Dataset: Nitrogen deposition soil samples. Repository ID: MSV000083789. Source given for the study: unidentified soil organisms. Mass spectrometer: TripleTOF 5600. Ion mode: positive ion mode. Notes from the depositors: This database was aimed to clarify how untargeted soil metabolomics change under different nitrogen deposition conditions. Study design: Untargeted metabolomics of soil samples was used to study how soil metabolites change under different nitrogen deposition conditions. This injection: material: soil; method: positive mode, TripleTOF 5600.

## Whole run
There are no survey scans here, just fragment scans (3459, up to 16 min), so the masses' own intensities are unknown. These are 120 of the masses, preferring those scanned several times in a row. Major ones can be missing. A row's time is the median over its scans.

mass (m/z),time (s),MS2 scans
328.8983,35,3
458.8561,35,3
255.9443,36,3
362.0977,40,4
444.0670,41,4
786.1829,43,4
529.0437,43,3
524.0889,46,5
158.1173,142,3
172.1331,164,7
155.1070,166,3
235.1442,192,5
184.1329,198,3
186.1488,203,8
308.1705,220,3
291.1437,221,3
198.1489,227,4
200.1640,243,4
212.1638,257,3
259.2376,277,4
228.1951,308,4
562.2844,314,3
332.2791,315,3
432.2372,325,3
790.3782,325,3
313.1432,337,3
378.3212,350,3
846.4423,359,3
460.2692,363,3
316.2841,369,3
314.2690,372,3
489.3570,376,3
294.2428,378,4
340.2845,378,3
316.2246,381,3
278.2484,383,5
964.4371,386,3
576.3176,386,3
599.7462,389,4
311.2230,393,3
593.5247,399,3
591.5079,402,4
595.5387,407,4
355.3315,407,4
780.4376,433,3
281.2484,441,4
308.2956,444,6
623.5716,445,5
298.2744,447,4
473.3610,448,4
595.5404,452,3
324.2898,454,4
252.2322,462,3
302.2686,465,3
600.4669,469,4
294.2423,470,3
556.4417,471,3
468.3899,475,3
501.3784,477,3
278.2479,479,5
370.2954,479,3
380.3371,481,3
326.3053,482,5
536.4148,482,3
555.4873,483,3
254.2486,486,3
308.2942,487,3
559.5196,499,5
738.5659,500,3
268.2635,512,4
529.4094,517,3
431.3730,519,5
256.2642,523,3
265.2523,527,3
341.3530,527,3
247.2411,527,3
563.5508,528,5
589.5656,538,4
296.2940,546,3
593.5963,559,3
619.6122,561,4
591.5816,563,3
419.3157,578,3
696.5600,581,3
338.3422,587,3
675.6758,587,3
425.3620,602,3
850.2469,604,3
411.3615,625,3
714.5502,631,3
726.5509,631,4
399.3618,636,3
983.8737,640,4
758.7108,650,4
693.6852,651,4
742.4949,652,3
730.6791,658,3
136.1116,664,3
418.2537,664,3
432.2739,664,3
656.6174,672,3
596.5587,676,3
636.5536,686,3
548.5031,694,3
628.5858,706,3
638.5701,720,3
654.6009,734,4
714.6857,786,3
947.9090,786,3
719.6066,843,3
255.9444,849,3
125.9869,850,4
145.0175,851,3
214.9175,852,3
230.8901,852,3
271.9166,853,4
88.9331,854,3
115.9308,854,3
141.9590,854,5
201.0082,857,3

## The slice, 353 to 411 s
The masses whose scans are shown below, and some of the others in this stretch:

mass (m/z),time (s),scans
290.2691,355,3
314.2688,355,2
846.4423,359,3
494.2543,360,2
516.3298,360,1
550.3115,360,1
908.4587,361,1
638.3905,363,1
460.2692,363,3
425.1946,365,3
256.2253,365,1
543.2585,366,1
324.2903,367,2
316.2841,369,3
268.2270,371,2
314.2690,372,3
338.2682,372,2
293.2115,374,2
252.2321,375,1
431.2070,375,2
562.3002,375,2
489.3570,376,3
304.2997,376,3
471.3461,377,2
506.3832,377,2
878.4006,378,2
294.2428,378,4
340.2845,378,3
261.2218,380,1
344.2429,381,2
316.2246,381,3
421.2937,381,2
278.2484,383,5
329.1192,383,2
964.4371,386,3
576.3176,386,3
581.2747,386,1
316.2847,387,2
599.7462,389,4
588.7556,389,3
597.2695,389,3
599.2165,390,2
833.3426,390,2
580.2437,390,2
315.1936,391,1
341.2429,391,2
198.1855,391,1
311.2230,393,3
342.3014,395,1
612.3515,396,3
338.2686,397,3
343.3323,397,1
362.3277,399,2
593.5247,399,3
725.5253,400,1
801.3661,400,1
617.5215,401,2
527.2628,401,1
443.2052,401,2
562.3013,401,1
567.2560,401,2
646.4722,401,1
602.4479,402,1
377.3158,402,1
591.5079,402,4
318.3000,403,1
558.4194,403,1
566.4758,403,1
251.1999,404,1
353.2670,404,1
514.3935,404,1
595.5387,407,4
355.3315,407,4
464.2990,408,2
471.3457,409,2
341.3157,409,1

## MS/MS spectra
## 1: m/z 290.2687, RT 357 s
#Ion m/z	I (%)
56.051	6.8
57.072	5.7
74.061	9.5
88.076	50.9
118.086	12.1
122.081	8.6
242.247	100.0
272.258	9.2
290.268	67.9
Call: Ion formula C16H36NO3+; adduct and structure open. (p = 0.99). Class: Organonitrogen compounds.
Annotated peaks: 74.061 = C3H8NO+; 88.076 = C4H10NO+; 118.086 = C5H12NO2+ loss of C11H24O; 122.081 = C4H12NO3+ loss of C12H24; 242.247 = C15H32NO+ loss of CH4O2; 272.258 = C16H34NO2+ loss of H2O; 290.268 = C16H36NO3+ precursor

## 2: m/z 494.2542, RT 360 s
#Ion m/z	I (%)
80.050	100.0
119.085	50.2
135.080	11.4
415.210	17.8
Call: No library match. Formula candidates: C29H36NO6+ 0.51. The first would be C29H35NO6 as [M+H]+. Under C29H36NO6+: fragment formulas: 415.210 C24H31O6+, 135.080 C9H11O+, 119.085 C9H11+, 80.050 C5H6N+.

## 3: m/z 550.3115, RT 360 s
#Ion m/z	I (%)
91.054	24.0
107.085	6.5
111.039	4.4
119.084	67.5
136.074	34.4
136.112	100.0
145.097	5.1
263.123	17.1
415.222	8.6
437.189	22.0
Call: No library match. Formula: undetermined. Fragments with one fitting formula: 145.097 C6H13N2O2+, 136.112 C9H14N+.

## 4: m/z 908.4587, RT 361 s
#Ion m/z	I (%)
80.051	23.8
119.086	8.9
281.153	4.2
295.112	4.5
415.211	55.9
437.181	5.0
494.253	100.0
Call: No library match. Formula: undetermined. Fragments with one fitting formula: 119.086 C9H11+, 80.051 C5H6N+.

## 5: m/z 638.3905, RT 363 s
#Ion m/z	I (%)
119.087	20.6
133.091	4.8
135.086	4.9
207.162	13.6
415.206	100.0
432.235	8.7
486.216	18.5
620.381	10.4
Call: C41H50F2N3O+ fits the precursor's mass; [M+H]+ of C41H49F2N3O. Structure not assigned.
Annotated peaks: 207.162 = C13H21NO+•; 415.206 = C31H27O+; 432.235 = C31H30NO+; 620.381 = C41H48F2N3+ loss of H2O

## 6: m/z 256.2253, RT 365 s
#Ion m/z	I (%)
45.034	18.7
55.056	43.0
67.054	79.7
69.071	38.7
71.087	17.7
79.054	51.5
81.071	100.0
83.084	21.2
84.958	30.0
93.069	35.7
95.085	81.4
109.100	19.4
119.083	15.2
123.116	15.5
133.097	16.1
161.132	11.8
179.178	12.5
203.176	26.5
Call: Ion formula C15H30NO2+; adduct and structure open. (p = 1.00).
Annotated peaks: 45.034 = C2H5O+; 55.056 = C4H7+; 67.054 = C5H7+ loss of C10H23NO2; 69.071 = C5H9+ loss of C10H21NO2; 71.087 = C5H11+ loss of C10H19NO2; 79.054 = C6H7+; 81.071 = C6H9+ loss of C9H21NO2; 95.085 = C7H11+ loss of C8H19NO2; 109.100 = C8H13+ loss of C7H17NO2; 123.116 = C9H15+ loss of C6H15NO2; 161.132 = C12H17+

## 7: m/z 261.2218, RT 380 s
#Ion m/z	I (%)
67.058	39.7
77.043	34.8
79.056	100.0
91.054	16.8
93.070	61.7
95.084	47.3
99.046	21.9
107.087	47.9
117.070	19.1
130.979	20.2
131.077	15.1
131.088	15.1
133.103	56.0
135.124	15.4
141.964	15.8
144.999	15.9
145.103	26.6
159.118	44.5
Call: Ion formula C18H29O+; adduct and structure open.

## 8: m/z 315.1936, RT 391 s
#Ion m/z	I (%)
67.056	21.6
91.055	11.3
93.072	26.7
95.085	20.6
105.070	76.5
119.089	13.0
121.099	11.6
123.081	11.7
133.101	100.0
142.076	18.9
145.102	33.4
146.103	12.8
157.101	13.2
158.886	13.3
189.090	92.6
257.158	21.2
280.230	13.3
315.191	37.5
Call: Ion formula probably C20H27O3+. (p = 0.68).
Annotated peaks: 91.055 = C7H7+; 95.085 = C7H11+; 105.070 = C8H9+; 123.081 = C8H11O+ loss of C12H16O2; 133.101 = C10H13+ loss of C10H14O3; 145.102 = C11H13+ loss of C9H14O3; 157.101 = C12H13+ loss of C8H14O3

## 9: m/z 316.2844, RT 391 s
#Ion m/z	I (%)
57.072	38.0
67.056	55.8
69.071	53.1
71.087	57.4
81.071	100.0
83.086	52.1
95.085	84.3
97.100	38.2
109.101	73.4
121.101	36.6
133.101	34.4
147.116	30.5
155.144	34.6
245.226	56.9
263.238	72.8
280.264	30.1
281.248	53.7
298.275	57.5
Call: Ion formula C18H38NO3+; adduct and structure open. (p = 1.00).
Annotated peaks: 71.087 = C5H11+; 81.071 = C6H9+; 83.086 = C6H11+; 95.085 = C7H11+; 97.100 = C7H13+; 109.101 = C8H13+; 121.101 = C9H13+; 133.101 = C10H13+; 155.144 = C10H19O+ loss of C8H19NO2; 245.226 = C18H29+; 263.238 = C18H31O+ loss of 2 H2O + NH3; 280.264 = C18H34NO+ loss of 2 H2O; 281.248 = C18H33O2+ loss of H2O + NH3; 298.275 = C18H36NO2+ loss of H2O

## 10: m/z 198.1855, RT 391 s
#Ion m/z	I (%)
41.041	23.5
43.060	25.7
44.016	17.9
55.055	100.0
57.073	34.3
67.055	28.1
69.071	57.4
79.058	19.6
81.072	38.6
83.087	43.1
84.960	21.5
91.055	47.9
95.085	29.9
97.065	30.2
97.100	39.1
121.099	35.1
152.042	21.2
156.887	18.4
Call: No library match. Formula candidates: C12H24NO+ 0.75. The first would be C12H23NO as [M+H]+. Under C12H24NO+: assigned product ions: 97.100 C7H13+, 97.065 C6H9O+, 95.085 C7H11+, 91.055 C7H7+, 83.087 C6H11+, 69.071 C5H9+, 67.055 C5H7+, 55.055 C4H7+.

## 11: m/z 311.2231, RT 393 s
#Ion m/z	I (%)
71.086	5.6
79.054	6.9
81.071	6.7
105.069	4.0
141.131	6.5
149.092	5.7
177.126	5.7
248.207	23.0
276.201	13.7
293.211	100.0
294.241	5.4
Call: C18H31O4+; most likely C18H30O4 as [M+H]+. No structure assigned. (p = 0.96).
Annotated peaks: 71.086 = C5H11+; 79.054 = C6H7+; 81.071 = C6H9+; 105.069 = C8H9+; 293.211 = C18H29O3+ loss of H2O

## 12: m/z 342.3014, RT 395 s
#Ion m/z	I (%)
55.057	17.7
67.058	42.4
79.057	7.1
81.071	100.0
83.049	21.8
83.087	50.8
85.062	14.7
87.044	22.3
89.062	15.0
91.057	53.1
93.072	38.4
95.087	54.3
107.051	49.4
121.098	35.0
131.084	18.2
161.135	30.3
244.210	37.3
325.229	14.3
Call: Ion formula probably C20H40NO3+. A better scan would help confirm this. Some main peaks are unassigned, so the spectrum may be mixed.

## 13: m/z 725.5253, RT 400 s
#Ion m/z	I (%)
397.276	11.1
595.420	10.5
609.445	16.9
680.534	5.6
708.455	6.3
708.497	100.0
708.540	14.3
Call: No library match. Formula candidates: C40H73N2O9+ 0.12. Losses from the precursor: NH3 to 708.497.

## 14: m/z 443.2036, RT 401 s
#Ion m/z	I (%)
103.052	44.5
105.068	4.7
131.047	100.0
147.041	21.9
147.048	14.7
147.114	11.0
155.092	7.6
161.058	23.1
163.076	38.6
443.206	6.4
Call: Ion formula C25H31O7+; adduct and structure open. A better scan would help confirm this. Some main peaks are unassigned, so the spectrum may be mixed.

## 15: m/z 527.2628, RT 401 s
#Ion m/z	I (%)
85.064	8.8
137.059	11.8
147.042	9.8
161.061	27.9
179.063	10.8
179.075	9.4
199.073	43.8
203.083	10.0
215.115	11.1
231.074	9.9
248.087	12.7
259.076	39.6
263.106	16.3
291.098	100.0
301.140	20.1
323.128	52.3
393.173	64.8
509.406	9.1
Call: Ion formula probably C30H39O8+. A better scan would help confirm this.

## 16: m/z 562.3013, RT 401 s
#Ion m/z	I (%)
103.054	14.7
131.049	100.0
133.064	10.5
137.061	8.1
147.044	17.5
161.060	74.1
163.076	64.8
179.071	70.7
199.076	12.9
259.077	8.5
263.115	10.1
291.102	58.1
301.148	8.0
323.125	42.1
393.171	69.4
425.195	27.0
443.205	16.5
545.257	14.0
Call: [M+NH4]+ of C30H40O9; a weak lead is COc1cc(C(O)C(COC(=O)CC(C)C)Oc2ccc(C=CCOC(=O)CC(C)C)cc2OC)ccc1O or something close to it. (p = 0.51).
Candidates for C30H40O9 [M+NH4]+, with the chance of each: COc1cc(C(O)C(COC(=O)CC(C)C)Oc2ccc(C=CCOC(=O)CC(C)C)cc2OC)ccc1O, p=0.41; none of these, p=0.59
Annotated peaks: 103.054 = C8H7+; 131.049 = C9H7O+; 133.064 = C9H9O+; 147.044 = C9H7O2+; 161.060 = C10H9O2+; 163.076 = C10H11O2+; 179.071 = C10H11O3+; 199.076 = C13H11O2+; 259.077 = C18H11O2+; 263.115 = C11H19O7+; 291.102 = C19H15O3+; 443.205 = C25H31O7+ loss of C5H13NO2

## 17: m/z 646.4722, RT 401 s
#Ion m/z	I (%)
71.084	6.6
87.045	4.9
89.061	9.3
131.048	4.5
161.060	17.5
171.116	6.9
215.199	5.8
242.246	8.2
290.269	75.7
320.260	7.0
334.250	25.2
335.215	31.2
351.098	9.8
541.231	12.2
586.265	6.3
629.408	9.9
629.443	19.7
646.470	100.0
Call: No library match. Formula: undetermined. Fragments with one fitting formula: 89.061 C4H9O2+, 87.045 C4H7O2+.

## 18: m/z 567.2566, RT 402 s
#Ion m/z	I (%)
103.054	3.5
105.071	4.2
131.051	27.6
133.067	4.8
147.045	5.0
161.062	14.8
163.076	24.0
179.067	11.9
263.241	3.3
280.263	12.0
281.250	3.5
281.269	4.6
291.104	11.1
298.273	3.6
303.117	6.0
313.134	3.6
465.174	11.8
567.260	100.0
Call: Elutes with scan 16, and the two masses fit one molecule, C30H40O9, as [M+NH4]+ there and [M+Na]+ here. That would make the ion C30H40NaO9+.

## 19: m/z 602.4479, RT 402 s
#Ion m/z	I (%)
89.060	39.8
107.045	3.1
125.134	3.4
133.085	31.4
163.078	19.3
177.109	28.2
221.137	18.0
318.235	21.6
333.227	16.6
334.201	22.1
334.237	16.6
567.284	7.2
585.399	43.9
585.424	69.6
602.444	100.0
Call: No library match. Formula: undetermined. Losses from the precursor: NH3 to 585.424. Fragments with one fitting formula: 89.060 C4H9O2+.

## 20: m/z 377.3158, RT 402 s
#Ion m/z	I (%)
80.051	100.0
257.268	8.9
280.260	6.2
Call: Ion formula probably C23H41N2O2+. (p = 0.68).
Annotated peaks: 80.051 = C5H6N+

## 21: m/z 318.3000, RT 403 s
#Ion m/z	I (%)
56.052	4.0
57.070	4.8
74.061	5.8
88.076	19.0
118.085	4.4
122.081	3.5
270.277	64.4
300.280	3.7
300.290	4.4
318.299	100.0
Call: Ion formula probably C18H40NO3+. This spectrum alone may not be enough to confirm it.

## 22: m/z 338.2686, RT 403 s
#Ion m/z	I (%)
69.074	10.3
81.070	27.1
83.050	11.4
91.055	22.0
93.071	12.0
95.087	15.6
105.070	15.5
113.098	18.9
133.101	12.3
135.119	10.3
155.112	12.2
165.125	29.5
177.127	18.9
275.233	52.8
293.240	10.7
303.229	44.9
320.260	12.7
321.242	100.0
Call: Ion formula C20H36NO3+; adduct and structure open. A better scan would help confirm this. (p = 0.98).
Annotated peaks: 81.070 = C6H9+; 83.050 = C5H7O+; 91.055 = C7H7+; 93.071 = C7H9+; 95.087 = C7H11+; 105.070 = C8H9+; 133.101 = C10H13+; 177.127 = C12H17O+ loss of C8H19NO2; 320.260 = C20H34NO2+ loss of H2O; 321.242 = C20H33O3+ loss of NH3

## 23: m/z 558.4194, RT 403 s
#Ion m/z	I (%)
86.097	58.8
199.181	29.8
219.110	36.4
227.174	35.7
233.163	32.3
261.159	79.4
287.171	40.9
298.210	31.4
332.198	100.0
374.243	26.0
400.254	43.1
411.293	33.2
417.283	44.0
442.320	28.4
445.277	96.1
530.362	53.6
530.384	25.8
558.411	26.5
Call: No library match. Formula: undetermined. Fragments with one fitting formula: 86.097 C5H12N+.

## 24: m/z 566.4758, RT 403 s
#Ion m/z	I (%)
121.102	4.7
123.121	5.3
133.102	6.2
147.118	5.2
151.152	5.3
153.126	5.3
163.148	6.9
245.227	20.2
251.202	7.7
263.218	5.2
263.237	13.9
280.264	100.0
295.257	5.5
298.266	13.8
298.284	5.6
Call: Ion formula probably C34H64NO5+. (p = 0.86).
Annotated peaks: 121.102 = C9H13+; 133.102 = C10H13+; 147.118 = C11H15+; 163.148 = C12H19+; 245.227 = C18H29+; 251.202 = C16H27O2+; 263.237 = C18H31O+; 280.264 = C18H34NO+; 298.266 = C22H34+•

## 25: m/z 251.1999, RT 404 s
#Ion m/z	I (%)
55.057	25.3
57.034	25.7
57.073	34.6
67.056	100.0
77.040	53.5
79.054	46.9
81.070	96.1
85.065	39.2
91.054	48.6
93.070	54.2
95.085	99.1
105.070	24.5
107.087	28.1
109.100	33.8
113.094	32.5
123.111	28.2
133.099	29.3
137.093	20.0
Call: C16H27O2+; most likely C16H26O2 as [M+H]+. No structure assigned. A better scan would help confirm this. (p = 0.71).
Candidates, with the chance of each: Sclareolide, CC1(C)CCCC2(C)C1CCC1(C)OC(=O)CC12 as [M+H]+, p=0.31; COC1CC(C)(C)C2CCC3(CO)CC12CCC3O as [M+H-H2O]+, p=0.03; none of these, p=0.66
Annotated peaks: 57.034 = C3H5O+ loss of C13H22O; 79.054 = C6H7+ loss of C10H20O2; 81.070 = C6H9+ loss of C10H18O2; 85.065 = C5H9O+ loss of C11H18O; 91.054 = C7H7+ loss of C9H20O2; 93.070 = C7H9+ loss of C9H18O2; 95.085 = C7H11+ loss of C9H16O2; 105.070 = C8H9+ loss of C8H18O2

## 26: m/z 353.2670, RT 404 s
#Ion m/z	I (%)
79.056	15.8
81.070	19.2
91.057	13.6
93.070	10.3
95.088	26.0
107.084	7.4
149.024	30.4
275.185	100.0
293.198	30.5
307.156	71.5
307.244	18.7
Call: Ion formula probably C21H37O4+. A better scan would help confirm this. Some main peaks are unassigned, so the spectrum may be mixed.

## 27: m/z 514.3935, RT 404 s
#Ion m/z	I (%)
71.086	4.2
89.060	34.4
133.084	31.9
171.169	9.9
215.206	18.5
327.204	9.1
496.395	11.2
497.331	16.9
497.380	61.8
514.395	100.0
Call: Ion formula probably C25H56NO9+. A better scan would help confirm this. Some main peaks are unassigned, so the spectrum may be mixed.

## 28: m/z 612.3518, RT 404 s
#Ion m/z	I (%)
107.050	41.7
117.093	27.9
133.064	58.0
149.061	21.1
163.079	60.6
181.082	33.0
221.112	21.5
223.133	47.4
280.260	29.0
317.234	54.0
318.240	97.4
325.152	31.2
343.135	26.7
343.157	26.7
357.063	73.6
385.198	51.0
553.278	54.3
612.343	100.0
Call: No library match. Formula: undetermined. Losses from the precursor: C3H9N to 553.278.

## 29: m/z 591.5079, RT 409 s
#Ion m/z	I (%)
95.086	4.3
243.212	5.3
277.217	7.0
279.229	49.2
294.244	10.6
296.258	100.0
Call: The ion at 296.258 would be the monomer if this is a proton-bound dimer. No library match. Formula candidates: C36H67N2O4+ 0.75. Under C36H67N2O4+: peaks explained: 296.258 C18H34NO2+, 294.244 C18H32NO2+, 279.229 C13H31N2O4+, 277.217 C18H29O2+, 243.212 C18H27+, 95.086 C7H11+.

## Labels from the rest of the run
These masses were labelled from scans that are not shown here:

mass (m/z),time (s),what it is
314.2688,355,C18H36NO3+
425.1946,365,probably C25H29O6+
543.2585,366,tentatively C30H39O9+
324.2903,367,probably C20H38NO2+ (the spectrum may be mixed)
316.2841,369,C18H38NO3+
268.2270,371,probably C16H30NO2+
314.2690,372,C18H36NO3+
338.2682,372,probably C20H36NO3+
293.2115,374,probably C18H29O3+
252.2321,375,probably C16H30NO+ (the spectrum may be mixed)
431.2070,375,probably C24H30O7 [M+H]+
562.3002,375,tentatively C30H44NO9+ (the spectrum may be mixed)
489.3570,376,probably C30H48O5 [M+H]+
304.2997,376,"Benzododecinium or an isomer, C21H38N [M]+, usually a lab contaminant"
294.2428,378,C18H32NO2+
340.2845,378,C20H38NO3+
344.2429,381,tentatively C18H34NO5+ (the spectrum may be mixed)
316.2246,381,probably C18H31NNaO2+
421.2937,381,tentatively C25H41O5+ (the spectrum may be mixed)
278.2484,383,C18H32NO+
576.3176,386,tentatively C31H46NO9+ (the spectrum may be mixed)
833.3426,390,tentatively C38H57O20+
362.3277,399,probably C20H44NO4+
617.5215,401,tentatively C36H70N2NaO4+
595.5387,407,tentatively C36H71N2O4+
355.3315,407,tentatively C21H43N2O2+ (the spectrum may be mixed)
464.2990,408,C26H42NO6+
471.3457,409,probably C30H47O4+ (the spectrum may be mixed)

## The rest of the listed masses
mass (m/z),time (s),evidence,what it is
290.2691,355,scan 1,C16H36NO3+
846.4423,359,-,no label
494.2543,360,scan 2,no label
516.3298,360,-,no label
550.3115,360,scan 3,no label
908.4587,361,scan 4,no label
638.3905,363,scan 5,probably C41H49F2N3O [M+H]+
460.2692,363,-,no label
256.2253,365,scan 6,C15H30NO2+
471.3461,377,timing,probably [M+H-H2O]+ of the molecule that gives 489.3570 (C30H48O5)
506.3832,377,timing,probably [M+NH4]+ of the molecule that gives 489.3570 (C30H48O5)
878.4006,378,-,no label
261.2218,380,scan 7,probably C18H29O+
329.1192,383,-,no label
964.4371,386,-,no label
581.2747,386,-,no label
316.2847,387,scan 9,C18H38NO3+
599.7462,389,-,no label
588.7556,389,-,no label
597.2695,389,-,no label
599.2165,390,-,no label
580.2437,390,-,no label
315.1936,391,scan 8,tentatively C20H27O3+
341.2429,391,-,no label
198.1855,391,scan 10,no label
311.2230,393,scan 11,probably C18H30O4 [M+H]+
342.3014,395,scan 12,tentatively C20H40NO3+ (the spectrum may be mixed)
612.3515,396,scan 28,no label
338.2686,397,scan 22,probably C20H36NO3+
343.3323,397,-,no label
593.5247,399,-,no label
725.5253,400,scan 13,no label
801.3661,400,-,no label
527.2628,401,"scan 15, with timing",probably [M+H-H2O]+ of the molecule that gives 562.3013 (C30H40O9)
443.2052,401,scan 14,probably C25H31O7+ (the spectrum may be mixed)
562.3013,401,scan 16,"tentatively COc1cc(C(O)C(COC(=O)CC(C)C)Oc2ccc(C=CCOC(=O)CC(C)C)cc2OC)ccc1O or an isomer, C30H40O9 [M+NH4]+"
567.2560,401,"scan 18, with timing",probably [M+Na]+ of the molecule that gives 562.3013 (C30H40O9)
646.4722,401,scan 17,no label
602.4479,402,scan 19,no label
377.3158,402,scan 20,tentatively C23H41N2O2+
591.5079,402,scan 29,no label
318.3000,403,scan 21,tentatively C18H40NO3+
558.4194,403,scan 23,no label
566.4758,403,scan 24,tentatively C34H64NO5+
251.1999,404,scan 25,probably C16H26O2 [M+H]+
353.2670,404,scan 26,tentatively C21H37O4+ (the spectrum may be mixed)
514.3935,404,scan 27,tentatively C25H56NO9+ (the spectrum may be mixed)
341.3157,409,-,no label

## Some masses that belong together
- At 376 s, 3 masses probably come from one molecule, C30H48O5: 489.3570 [M+H]+, 506.3832 [M+NH4]+ and 471.3461 [M+H-H2O]+.
- At 401 s, 3 masses probably come from one molecule, tentatively COc1cc(C(O)C(COC(=O)CC(C)C)Oc2ccc(C=CCOC(=O)CC(C)C)cc2OC)ccc1O or an isomer (C30H40O9): 562.3013 [M+NH4]+, 567.2560 [M+Na]+ and 527.2628 [M+H-H2O]+.